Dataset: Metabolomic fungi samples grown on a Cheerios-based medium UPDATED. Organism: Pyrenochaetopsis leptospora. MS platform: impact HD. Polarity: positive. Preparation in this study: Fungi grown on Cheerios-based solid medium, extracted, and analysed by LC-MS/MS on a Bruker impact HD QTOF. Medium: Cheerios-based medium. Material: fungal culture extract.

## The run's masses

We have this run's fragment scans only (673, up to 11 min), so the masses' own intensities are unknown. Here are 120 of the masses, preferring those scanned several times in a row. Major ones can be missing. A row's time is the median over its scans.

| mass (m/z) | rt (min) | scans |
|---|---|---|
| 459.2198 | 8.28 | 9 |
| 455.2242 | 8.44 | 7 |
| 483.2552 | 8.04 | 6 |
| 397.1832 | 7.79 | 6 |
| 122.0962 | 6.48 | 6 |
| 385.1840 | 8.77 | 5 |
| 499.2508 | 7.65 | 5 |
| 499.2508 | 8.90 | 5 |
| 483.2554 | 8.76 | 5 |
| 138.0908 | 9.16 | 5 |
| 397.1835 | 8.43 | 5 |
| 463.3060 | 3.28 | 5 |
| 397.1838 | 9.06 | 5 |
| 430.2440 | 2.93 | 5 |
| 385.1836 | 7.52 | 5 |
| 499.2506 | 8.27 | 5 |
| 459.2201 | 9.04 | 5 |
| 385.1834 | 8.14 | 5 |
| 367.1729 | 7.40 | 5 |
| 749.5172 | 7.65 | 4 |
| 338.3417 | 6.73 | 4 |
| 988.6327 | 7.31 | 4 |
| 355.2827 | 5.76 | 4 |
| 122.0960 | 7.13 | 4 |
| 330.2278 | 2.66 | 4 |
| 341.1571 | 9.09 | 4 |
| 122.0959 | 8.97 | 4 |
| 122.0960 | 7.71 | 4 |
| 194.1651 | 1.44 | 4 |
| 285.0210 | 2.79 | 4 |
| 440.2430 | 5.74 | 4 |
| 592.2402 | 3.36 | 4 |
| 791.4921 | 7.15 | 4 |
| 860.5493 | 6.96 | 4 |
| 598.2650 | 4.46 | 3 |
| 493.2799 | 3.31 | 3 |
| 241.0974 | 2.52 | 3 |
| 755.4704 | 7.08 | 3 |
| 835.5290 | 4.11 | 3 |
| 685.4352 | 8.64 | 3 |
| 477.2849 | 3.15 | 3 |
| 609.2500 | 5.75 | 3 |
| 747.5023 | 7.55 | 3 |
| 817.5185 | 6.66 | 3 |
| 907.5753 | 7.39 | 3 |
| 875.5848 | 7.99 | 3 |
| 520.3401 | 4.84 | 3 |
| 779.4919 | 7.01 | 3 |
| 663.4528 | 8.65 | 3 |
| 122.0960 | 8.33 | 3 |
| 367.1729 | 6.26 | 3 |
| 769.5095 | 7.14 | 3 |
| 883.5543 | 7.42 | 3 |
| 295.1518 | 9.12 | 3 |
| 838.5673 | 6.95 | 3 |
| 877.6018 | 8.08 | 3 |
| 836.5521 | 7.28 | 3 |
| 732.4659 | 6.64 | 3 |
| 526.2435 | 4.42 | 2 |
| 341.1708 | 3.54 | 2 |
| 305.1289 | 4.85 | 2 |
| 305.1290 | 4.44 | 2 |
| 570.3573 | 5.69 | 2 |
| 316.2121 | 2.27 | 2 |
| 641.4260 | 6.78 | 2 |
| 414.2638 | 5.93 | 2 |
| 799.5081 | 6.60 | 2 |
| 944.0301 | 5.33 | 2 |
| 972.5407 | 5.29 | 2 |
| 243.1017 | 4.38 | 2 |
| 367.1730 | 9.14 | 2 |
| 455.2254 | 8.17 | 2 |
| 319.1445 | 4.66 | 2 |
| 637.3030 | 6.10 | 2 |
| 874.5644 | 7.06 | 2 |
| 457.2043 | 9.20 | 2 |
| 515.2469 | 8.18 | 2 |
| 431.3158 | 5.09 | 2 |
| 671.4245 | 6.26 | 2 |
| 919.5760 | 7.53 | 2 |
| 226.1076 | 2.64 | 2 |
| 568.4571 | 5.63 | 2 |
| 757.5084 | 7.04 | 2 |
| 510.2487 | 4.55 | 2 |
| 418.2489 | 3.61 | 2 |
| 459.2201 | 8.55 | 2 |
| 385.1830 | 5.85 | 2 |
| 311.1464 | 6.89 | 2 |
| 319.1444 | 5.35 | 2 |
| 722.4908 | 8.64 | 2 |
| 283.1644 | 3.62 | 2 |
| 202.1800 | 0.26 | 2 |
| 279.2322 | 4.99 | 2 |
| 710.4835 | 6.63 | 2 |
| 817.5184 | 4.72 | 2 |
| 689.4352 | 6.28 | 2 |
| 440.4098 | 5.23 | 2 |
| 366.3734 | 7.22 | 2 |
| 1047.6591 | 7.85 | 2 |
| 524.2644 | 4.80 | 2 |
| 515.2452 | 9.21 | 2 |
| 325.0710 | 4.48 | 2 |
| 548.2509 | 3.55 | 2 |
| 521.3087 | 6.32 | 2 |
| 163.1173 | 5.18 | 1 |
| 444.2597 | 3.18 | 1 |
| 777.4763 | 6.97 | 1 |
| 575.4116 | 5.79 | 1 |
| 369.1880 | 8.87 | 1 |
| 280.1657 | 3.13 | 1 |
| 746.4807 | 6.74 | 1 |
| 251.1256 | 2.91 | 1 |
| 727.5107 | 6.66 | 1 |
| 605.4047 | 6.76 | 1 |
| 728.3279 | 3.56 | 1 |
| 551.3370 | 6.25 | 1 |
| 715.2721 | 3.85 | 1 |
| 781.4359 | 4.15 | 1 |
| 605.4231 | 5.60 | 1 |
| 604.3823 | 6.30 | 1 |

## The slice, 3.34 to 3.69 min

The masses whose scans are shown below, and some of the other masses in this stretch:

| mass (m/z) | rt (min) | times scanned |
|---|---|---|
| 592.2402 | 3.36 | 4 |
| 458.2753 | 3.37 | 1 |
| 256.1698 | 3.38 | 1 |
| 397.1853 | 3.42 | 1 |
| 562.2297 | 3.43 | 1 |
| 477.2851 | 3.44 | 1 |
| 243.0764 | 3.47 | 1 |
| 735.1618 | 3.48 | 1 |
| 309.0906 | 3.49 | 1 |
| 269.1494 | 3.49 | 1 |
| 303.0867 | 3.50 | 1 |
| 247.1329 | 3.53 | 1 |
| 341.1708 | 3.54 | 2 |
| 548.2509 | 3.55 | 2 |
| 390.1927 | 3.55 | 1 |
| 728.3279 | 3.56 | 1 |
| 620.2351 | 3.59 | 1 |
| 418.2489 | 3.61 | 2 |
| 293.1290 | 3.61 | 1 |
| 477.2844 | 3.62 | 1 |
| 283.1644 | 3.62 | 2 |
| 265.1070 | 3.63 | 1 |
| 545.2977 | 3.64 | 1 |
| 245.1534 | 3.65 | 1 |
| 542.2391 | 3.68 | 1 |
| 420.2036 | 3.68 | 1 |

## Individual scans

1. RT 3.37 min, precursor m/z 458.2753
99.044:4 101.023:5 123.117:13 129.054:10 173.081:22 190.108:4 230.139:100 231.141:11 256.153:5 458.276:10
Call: Ion C23H40NO8+, likely [M+H]+ of C23H39NO8; structure open.
Peaks:
m/z 99.044 C5H7O2+
m/z 101.023 C4H5O3+
m/z 123.117 C9H15+
m/z 129.054 C6H9O3+
m/z 173.081 C8H13O4+
m/z 190.108 C8H16NO4+
m/z 230.139 C11H20NO4+
m/z 256.153 C13H22NO4+
m/z 458.276 precursor
Possible structures for C23H39NO8 [M+H]+ (probability):
0.22 CCOC(=O)CCC(=O)OCCN1C(C)(C)CC(OC(=O)CCC(=O)OCC)CC1(C)C (in silico)
0.78 something else

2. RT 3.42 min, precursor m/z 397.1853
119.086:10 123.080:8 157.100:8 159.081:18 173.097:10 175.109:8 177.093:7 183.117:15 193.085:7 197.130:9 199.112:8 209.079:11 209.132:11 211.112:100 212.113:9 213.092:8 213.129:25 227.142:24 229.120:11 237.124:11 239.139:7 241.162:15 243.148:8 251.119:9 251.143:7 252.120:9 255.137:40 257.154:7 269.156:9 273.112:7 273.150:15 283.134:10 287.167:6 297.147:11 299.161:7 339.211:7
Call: Ion C20H29O8+, likely [M+H]+ of C20H28O8; structure open.
Peaks:
m/z 119.086 C9H11+
m/z 159.081 C11H11O+
m/z 183.117 C14H15+
m/z 199.112 C14H15O+
m/z 209.132 C16H17+
m/z 211.112 C15H15O+
m/z 213.092 C14H13O2+
m/z 227.142 C16H19O+
m/z 251.143 C18H19O+
m/z 255.137 C17H19O2+
m/z 257.154 C17H21O2+

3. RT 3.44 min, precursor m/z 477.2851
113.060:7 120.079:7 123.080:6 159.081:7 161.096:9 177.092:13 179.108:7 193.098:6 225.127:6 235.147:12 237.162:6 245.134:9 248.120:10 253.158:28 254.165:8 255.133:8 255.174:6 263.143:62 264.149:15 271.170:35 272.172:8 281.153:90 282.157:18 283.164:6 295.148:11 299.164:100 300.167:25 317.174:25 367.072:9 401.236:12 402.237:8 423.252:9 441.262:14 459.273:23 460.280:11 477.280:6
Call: Ion formula C27H41O7+; adduct and structure open.
Peaks:
m/z 113.060 C6H9O2+
m/z 159.081 C11H11O+
m/z 161.096 C11H13O+
m/z 177.092 C11H13O2+
m/z 225.127 C16H17O+
m/z 248.120 C18H16O+•
m/z 253.158 C18H21O+
m/z 255.174 C18H23O+
m/z 271.170 C18H23O2+
m/z 299.164 C19H23O3+
m/z 317.174 C19H25O4+
m/z 423.252 C27H35O4+
m/z 441.262 C27H37O5+
m/z 459.273 C27H39O6+
m/z 460.280 C27H40O6+•
m/z 477.280 precursor

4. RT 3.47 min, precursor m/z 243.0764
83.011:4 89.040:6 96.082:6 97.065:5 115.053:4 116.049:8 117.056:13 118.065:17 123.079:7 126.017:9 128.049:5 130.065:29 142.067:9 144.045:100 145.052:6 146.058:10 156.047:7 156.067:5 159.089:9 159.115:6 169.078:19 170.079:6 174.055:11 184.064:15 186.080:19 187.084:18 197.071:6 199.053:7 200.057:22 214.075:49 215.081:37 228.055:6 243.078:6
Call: Neutral losses: CO to 215.081. By mass alone: 130.065 C9H8N+, 118.065 C8H8N+, 116.049 C8H6N+. No formula scored well. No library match.

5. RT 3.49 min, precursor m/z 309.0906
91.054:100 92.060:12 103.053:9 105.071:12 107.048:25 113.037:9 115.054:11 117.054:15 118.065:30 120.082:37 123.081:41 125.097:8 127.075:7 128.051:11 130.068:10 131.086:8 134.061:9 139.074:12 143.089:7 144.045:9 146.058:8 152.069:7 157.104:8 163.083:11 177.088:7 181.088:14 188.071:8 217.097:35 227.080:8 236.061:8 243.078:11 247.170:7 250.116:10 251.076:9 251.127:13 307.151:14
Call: Ion formula probably C14H17N2O4S+.
Peaks:
m/z 91.054 C7H7+
m/z 103.053 C8H7+
m/z 105.071 C8H9+
m/z 115.054 C9H7+
m/z 117.054 C5H9O3+
m/z 118.065 C8H8N+
m/z 125.097 C8H13O+
m/z 127.075 C7H11O2+
m/z 130.068 C6H12NS+
m/z 131.086 C10H11+
m/z 144.045 C9H6NO+
m/z 177.088 C6H13N2O4+
m/z 181.088 C13H11N+•
m/z 188.071 C11H10NO2+
m/z 217.097 C12H13N2O2+

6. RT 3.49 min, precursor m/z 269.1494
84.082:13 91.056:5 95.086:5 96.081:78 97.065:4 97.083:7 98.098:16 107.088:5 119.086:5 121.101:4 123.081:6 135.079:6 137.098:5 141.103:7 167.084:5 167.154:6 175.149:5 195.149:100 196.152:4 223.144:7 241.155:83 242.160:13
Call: Ion formula probably C13H21N2O4+.
Peaks:
m/z 95.086 C7H11+
m/z 96.081 C6H10N+
m/z 97.065 C6H9O+
m/z 119.086 C9H11+
m/z 121.101 C9H13+
m/z 167.154 C10H19N2+
m/z 195.149 C11H19N2O+
m/z 223.144 C12H19N2O2+
m/z 241.155 C12H21N2O3+

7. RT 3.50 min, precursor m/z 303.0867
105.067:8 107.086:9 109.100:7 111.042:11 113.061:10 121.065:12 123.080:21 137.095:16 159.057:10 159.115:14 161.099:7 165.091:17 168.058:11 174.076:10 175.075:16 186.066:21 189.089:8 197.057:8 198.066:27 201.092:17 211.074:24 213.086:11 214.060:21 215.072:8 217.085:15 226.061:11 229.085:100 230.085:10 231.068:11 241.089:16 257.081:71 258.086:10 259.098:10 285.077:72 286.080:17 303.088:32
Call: Ion formula C16H15O6+; adduct and structure open.

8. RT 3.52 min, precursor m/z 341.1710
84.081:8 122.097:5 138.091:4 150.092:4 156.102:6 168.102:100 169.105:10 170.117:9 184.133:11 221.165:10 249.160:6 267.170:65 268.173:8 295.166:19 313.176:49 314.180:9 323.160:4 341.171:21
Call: Ion C16H25N2O6+, likely [M+H]+ of C16H24N2O6; structure open.
Peaks:
m/z 84.081 C5H10N+
m/z 122.097 C8H12N+
m/z 138.091 C8H12NO+
m/z 150.092 C9H12NO+
m/z 156.102 C8H14NO2+
m/z 168.102 C9H14NO2+
m/z 170.117 C9H16NO2+
m/z 184.133 C10H18NO2+
m/z 221.165 C13H21N2O+
m/z 249.160 C14H21N2O2+
m/z 267.170 C14H23N2O3+
m/z 295.166 C15H23N2O4+
m/z 313.176 C15H25N2O5+
m/z 323.160 C16H23N2O5+
m/z 341.171 precursor

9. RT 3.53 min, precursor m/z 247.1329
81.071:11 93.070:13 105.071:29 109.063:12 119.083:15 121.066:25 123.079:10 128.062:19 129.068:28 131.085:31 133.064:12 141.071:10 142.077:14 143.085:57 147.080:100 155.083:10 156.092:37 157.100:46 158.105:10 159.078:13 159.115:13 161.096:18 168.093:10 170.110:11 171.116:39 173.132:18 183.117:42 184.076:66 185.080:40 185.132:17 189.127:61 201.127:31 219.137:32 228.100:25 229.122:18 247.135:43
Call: Neutral losses: H2O to 229.122, CO to 219.137, CH2O2 to 201.127, CH2O2 + H2O to 183.117. By mass alone: 173.132 C13H17+, 171.116 C13H15+, 93.070 C7H9+. No formula scored well. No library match.

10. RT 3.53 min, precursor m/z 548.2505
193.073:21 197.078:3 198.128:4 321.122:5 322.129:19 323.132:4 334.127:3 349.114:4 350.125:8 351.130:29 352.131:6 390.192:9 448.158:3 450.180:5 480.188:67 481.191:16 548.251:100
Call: Neutral losses: C5H8 to 480.188. No formula scored well. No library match.

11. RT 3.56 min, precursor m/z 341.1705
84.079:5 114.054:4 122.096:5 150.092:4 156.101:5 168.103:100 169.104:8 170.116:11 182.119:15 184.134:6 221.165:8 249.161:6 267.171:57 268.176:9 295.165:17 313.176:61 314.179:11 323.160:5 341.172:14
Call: Neutral losses: CO to 313.176, CH2O2 to 295.165, C2H2O3 to 267.171. No formula scored well. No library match.

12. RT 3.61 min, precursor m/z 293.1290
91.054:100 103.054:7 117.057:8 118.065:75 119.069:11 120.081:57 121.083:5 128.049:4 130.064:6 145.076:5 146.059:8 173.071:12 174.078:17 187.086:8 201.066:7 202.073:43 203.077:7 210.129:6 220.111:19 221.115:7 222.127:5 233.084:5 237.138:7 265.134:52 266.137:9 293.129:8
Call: [M+H]+ of C18H16N2O2; best candidate, uncertain: 3-benzyl-6-(phenylmethylidene)piperazine-2,5-dione, O=C1NC(Cc2ccccc2)C(=O)NC1=Cc1ccccc1.
Peaks:
m/z 91.054 C7H7+
m/z 103.054 C8H7+
m/z 118.065 C8H8N+
m/z 120.081 C8H10N+
m/z 128.049 C9H6N+
m/z 130.064 C9H8N+
m/z 145.076 C9H9N2+
m/z 173.071 C10H9N2O+
m/z 174.078 C10H10N2O+•
m/z 187.086 C11H11N2O+
m/z 201.066 C11H9N2O2+
m/z 202.073 C11H10N2O2+•
m/z 220.111 C16H14N+
m/z 222.127 C16H16N+
m/z 237.138 C16H17N2+
m/z 265.134 C17H17N2O+
m/z 293.129 precursor
Possible structures for C18H16N2O2 [M+H]+ (probability):
0.56 3-benzyl-6-(phenylmethylidene)piperazine-2,5-dione, O=C1NC(Cc2ccccc2)C(=O)NC1=Cc1ccccc1
0.44 something else

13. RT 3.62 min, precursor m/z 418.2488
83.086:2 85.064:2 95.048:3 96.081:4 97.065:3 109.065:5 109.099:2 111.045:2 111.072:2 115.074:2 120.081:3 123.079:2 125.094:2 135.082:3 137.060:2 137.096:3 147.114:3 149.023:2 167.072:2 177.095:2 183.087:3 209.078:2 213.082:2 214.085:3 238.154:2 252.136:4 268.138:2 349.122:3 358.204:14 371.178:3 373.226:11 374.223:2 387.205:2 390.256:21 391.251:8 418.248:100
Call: Ion formula C26H32N3O2+; adduct and structure open. A better scan would help confirm this.

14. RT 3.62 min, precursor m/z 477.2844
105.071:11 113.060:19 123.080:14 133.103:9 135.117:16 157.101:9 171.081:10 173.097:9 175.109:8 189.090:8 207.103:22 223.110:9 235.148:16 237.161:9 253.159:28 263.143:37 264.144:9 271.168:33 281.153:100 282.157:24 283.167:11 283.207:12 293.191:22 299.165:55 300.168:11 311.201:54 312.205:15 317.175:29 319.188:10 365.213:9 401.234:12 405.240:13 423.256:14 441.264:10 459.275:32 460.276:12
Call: Ion formula C27H41O7+; adduct and structure open. Likely class: Steroids and steroid derivatives. A better scan would help confirm this.
Peaks:
m/z 113.060 C6H9O2+
m/z 135.117 C10H15+
m/z 157.101 C12H13+
m/z 171.081 C12H11O+
m/z 173.097 C12H13O+
m/z 189.090 C12H13O2+
m/z 235.148 C18H19+
m/z 253.159 C18H21O+
m/z 271.168 C18H23O2+
m/z 299.165 C19H23O3+
m/z 311.201 C21H27O2+
m/z 317.175 C19H25O4+
m/z 405.240 C27H33O3+
m/z 441.264 C27H37O5+
m/z 459.275 C27H39O6+

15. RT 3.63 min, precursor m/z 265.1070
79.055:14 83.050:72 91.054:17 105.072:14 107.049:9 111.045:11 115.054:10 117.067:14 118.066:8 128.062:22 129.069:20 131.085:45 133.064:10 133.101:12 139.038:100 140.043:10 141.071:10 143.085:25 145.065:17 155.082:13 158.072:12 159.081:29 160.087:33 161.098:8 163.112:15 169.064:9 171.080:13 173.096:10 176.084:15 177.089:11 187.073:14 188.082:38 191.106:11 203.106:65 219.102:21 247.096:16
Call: Ion C14H17O5+, likely [M+H]+ of C14H16O5; structure open.
Peaks:
m/z 79.055 C6H7+
m/z 83.050 C5H7O+
m/z 91.054 C7H7+
m/z 107.049 C7H7O+
m/z 115.054 C9H7+
m/z 128.062 C10H8+•
m/z 129.069 C10H9+
m/z 131.085 C10H11+
m/z 133.064 C9H9O+
m/z 133.101 C10H13+
m/z 139.038 C7H7O3+
m/z 141.071 C11H9+
m/z 143.085 C11H11+
m/z 145.065 C10H9O+
m/z 158.072 C11H10O+•
m/z 159.081 C11H11O+
m/z 163.112 C11H15O+
m/z 169.064 C12H9O+
m/z 171.080 C12H11O+
m/z 173.096 C12H13O+
m/z 176.084 C11H12O2+•
m/z 188.082 C12H12O2+•
m/z 191.106 C12H15O2+
m/z 203.106 C13H15O2+
m/z 247.096 C14H15O4+
Possible structures for C14H16O5 [M+H]+ (probability):
0.19 Infectopyrone, COc1cc(C(C)=CC(C)=CC(=O)O)oc(=O)c1C
0.81 something else

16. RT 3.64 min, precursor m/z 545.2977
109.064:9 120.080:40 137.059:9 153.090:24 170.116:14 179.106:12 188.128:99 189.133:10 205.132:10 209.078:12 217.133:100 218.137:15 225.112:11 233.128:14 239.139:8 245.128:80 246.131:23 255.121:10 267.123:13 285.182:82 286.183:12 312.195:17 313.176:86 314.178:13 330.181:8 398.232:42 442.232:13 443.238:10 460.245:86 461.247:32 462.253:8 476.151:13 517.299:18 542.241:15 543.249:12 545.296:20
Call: [M+H]+ of C28H40N4O7; a weak lead is Koshidacin B, CC1(C)NC(=O)C(CCCCCC(=O)C(O)CO)NC(=O)C2CCCN2C(=O)C(Cc2ccccc2)NC1=O or something close to it.
Peaks:
m/z 109.064 C7H9O+
m/z 120.080 C8H10N+
m/z 137.059 C8H9O2+
m/z 153.090 C9H13O2+
m/z 179.106 C11H15O2+
m/z 188.128 C9H18NO3+
m/z 217.133 C13H17N2O+
m/z 225.112 C12H17O4+
m/z 233.128 C13H17N2O2+
m/z 239.139 C12H19N2O3+
m/z 245.128 C14H17N2O2+
m/z 255.121 C11H17N3O4+•
m/z 285.182 C14H25N2O4+
m/z 312.195 C20H26NO2+
m/z 313.176 C15H25N2O5+
m/z 330.181 C18H24N3O3+
m/z 398.232 C24H32NO4+
m/z 442.232 C24H32N3O5+
m/z 460.245 C24H34N3O6+
m/z 545.296 precursor

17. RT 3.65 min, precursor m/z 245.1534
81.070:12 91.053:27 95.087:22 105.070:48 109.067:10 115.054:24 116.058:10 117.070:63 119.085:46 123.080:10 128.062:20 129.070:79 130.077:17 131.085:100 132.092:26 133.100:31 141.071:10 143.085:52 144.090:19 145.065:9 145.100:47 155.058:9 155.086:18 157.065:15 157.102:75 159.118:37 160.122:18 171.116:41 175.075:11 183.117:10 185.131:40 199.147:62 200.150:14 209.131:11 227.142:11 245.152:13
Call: Ion formula C16H21O2+; adduct and structure open.
Peaks:
m/z 81.070 C6H9+
m/z 105.070 C8H9+
m/z 115.054 C9H7+
m/z 117.070 C9H9+
m/z 119.085 C9H11+
m/z 128.062 C10H8+•
m/z 129.070 C10H9+
m/z 130.077 C10H10+•
m/z 131.085 C10H11+
m/z 143.085 C11H11+
m/z 145.065 C10H9O+
m/z 145.100 C11H13+
m/z 155.086 C12H11+
m/z 157.065 C11H9O+
m/z 157.102 C12H13+
m/z 171.116 C13H15+
m/z 175.075 C11H11O2+
m/z 183.117 C14H15+
m/z 199.147 C15H19+
m/z 227.142 C16H19O+
m/z 245.152 precursor

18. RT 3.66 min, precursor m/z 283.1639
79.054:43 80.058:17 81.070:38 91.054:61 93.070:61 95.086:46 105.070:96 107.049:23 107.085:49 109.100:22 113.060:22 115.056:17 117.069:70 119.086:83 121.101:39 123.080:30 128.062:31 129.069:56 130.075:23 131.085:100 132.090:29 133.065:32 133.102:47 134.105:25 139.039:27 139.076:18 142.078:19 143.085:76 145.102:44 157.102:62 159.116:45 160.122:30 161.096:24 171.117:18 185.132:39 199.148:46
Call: By mass alone: 139.076 C8H11O2+, 139.039 C7H7O3+, 131.085 C10H11+, 121.101 C9H13+, 119.086 C9H11+, 113.060 C6H9O2+, 109.100 C8H13+, 107.085 C8H11+, 105.070 C8H9+, 95.086 C7H11+, 93.070 C7H9+, 91.054 C7H7+, 81.070 C6H9+, 79.054 C6H7+. No formula scored well. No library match.

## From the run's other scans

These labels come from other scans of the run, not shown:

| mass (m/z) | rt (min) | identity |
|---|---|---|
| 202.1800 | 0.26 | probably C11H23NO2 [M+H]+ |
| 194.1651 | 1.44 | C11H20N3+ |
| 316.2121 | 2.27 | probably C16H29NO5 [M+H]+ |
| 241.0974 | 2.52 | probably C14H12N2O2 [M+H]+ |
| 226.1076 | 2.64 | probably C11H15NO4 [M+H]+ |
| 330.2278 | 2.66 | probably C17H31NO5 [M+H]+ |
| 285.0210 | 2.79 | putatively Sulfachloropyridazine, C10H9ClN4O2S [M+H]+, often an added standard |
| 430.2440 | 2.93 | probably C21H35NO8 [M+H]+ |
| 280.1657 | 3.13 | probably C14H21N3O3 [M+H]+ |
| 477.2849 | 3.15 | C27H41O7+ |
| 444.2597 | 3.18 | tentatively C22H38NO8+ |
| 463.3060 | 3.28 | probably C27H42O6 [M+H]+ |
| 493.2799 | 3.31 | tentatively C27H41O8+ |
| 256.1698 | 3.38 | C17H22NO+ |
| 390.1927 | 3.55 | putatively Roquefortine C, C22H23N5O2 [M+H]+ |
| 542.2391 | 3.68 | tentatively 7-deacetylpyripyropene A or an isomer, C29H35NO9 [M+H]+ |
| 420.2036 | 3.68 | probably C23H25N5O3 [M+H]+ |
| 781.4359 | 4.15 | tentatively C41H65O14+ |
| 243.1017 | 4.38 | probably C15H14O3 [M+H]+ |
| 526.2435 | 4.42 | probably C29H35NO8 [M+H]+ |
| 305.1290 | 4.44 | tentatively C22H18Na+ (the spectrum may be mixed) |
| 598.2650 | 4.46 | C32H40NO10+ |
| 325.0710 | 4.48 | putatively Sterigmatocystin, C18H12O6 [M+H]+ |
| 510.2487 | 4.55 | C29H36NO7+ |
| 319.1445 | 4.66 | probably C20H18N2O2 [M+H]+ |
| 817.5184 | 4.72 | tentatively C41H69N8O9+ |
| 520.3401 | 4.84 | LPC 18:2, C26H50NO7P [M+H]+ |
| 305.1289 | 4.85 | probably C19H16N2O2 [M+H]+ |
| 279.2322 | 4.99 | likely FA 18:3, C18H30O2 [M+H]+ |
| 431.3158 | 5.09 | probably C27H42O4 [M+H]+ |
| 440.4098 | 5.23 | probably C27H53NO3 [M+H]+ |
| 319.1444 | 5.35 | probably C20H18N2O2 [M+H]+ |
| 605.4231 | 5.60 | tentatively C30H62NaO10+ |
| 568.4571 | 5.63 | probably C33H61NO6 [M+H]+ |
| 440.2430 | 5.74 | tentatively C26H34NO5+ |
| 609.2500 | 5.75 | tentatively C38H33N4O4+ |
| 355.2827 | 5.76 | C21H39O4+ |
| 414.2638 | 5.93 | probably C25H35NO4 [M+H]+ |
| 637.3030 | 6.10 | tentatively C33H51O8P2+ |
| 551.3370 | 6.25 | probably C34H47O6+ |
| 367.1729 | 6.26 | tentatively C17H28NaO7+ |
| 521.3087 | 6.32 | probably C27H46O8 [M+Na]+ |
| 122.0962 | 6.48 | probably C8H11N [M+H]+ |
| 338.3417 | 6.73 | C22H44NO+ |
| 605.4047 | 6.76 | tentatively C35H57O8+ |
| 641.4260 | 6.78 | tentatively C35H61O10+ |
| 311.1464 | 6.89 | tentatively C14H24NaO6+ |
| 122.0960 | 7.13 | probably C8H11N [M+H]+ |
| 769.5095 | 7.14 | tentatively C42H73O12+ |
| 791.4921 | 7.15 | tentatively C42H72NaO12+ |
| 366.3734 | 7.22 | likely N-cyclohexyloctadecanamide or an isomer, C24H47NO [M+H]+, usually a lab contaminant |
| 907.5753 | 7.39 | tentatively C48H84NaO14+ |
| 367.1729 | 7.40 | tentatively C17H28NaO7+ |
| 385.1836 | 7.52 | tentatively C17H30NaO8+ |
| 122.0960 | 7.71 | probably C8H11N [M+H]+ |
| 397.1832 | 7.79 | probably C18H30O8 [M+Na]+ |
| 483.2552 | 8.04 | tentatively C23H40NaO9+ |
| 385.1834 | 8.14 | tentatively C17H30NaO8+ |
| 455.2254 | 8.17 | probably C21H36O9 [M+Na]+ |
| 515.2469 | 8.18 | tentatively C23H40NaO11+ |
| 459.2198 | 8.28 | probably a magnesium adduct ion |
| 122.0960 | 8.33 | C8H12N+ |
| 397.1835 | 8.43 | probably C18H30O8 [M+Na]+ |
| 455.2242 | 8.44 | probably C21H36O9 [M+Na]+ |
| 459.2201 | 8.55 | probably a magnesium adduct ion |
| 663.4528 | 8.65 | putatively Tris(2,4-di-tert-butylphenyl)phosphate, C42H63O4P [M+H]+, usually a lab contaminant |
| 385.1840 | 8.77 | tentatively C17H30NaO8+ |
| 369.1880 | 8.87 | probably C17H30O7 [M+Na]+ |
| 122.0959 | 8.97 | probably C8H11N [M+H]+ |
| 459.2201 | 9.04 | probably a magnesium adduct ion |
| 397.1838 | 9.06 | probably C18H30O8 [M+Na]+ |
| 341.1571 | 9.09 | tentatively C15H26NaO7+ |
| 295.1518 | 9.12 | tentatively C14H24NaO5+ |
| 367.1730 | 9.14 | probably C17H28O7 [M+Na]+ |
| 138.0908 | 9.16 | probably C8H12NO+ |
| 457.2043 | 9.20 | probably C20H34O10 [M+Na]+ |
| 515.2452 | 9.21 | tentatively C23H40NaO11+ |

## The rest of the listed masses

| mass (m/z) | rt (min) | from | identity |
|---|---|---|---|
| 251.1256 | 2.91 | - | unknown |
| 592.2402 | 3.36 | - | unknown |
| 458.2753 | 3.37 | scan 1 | probably C23H39NO8 [M+H]+ |
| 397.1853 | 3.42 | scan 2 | probably C20H28O8 [M+H]+ |
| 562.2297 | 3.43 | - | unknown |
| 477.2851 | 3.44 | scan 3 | C27H41O7+ |
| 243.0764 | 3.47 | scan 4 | unknown |
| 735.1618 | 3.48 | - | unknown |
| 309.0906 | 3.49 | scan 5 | tentatively C14H17N2O4S+ |
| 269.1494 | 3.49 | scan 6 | tentatively C13H21N2O4+ |
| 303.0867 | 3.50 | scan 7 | probably C16H15O6+ |
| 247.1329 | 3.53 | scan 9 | unknown |
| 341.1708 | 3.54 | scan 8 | probably C16H24N2O6 [M+H]+ |
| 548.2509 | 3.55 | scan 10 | unknown |
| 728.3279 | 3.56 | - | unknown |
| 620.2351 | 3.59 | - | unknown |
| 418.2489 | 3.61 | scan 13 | probably C26H32N3O2+ |
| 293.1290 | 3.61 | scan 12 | tentatively 3-benzyl-6-(phenylmethylidene)piperazine-2,5-dione, C18H16N2O2 [M+H]+ |
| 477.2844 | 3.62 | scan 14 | probably C27H41O7+ |
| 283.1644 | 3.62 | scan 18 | unknown |
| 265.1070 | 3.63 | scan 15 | probably C14H16O5 [M+H]+ |
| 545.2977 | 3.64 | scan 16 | tentatively Koshidacin B or an isomer, C28H40N4O7 [M+H]+ |
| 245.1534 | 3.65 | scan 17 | C16H21O2+ |
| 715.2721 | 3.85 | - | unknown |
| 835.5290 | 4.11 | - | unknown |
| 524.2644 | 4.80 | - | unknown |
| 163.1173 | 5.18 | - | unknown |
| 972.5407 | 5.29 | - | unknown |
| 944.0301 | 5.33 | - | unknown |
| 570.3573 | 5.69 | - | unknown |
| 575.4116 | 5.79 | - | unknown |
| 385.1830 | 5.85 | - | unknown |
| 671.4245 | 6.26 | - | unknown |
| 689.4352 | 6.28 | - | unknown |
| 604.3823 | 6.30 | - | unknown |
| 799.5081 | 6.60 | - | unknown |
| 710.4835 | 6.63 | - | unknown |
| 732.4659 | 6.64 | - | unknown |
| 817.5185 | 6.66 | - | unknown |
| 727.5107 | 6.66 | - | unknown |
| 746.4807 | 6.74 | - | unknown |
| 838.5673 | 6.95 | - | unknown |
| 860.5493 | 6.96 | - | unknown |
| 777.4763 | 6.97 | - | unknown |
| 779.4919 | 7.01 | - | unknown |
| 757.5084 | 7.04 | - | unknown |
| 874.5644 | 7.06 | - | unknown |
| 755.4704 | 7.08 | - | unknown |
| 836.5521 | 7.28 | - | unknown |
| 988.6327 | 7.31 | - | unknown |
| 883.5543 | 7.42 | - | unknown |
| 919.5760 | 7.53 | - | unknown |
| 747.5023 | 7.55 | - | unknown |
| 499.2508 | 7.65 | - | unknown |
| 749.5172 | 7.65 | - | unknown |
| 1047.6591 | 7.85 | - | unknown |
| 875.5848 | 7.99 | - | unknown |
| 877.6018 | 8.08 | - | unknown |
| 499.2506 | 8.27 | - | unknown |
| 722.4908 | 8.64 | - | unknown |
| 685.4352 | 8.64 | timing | probably [M+Na]+ of the molecule that gives 663.4528 (putatively Tris(2,4-di-tert-butylphenyl)phosphate), usually a lab contaminant |
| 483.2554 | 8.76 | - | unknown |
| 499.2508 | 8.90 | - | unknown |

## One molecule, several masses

- At 8.65 min, 2 masses probably come from one molecule, putatively Tris(2,4-di-tert-butylphenyl)phosphate (C42H63O4P), usually a lab contaminant: 663.4528 [M+H]+ and 685.4352 [M+Na]+.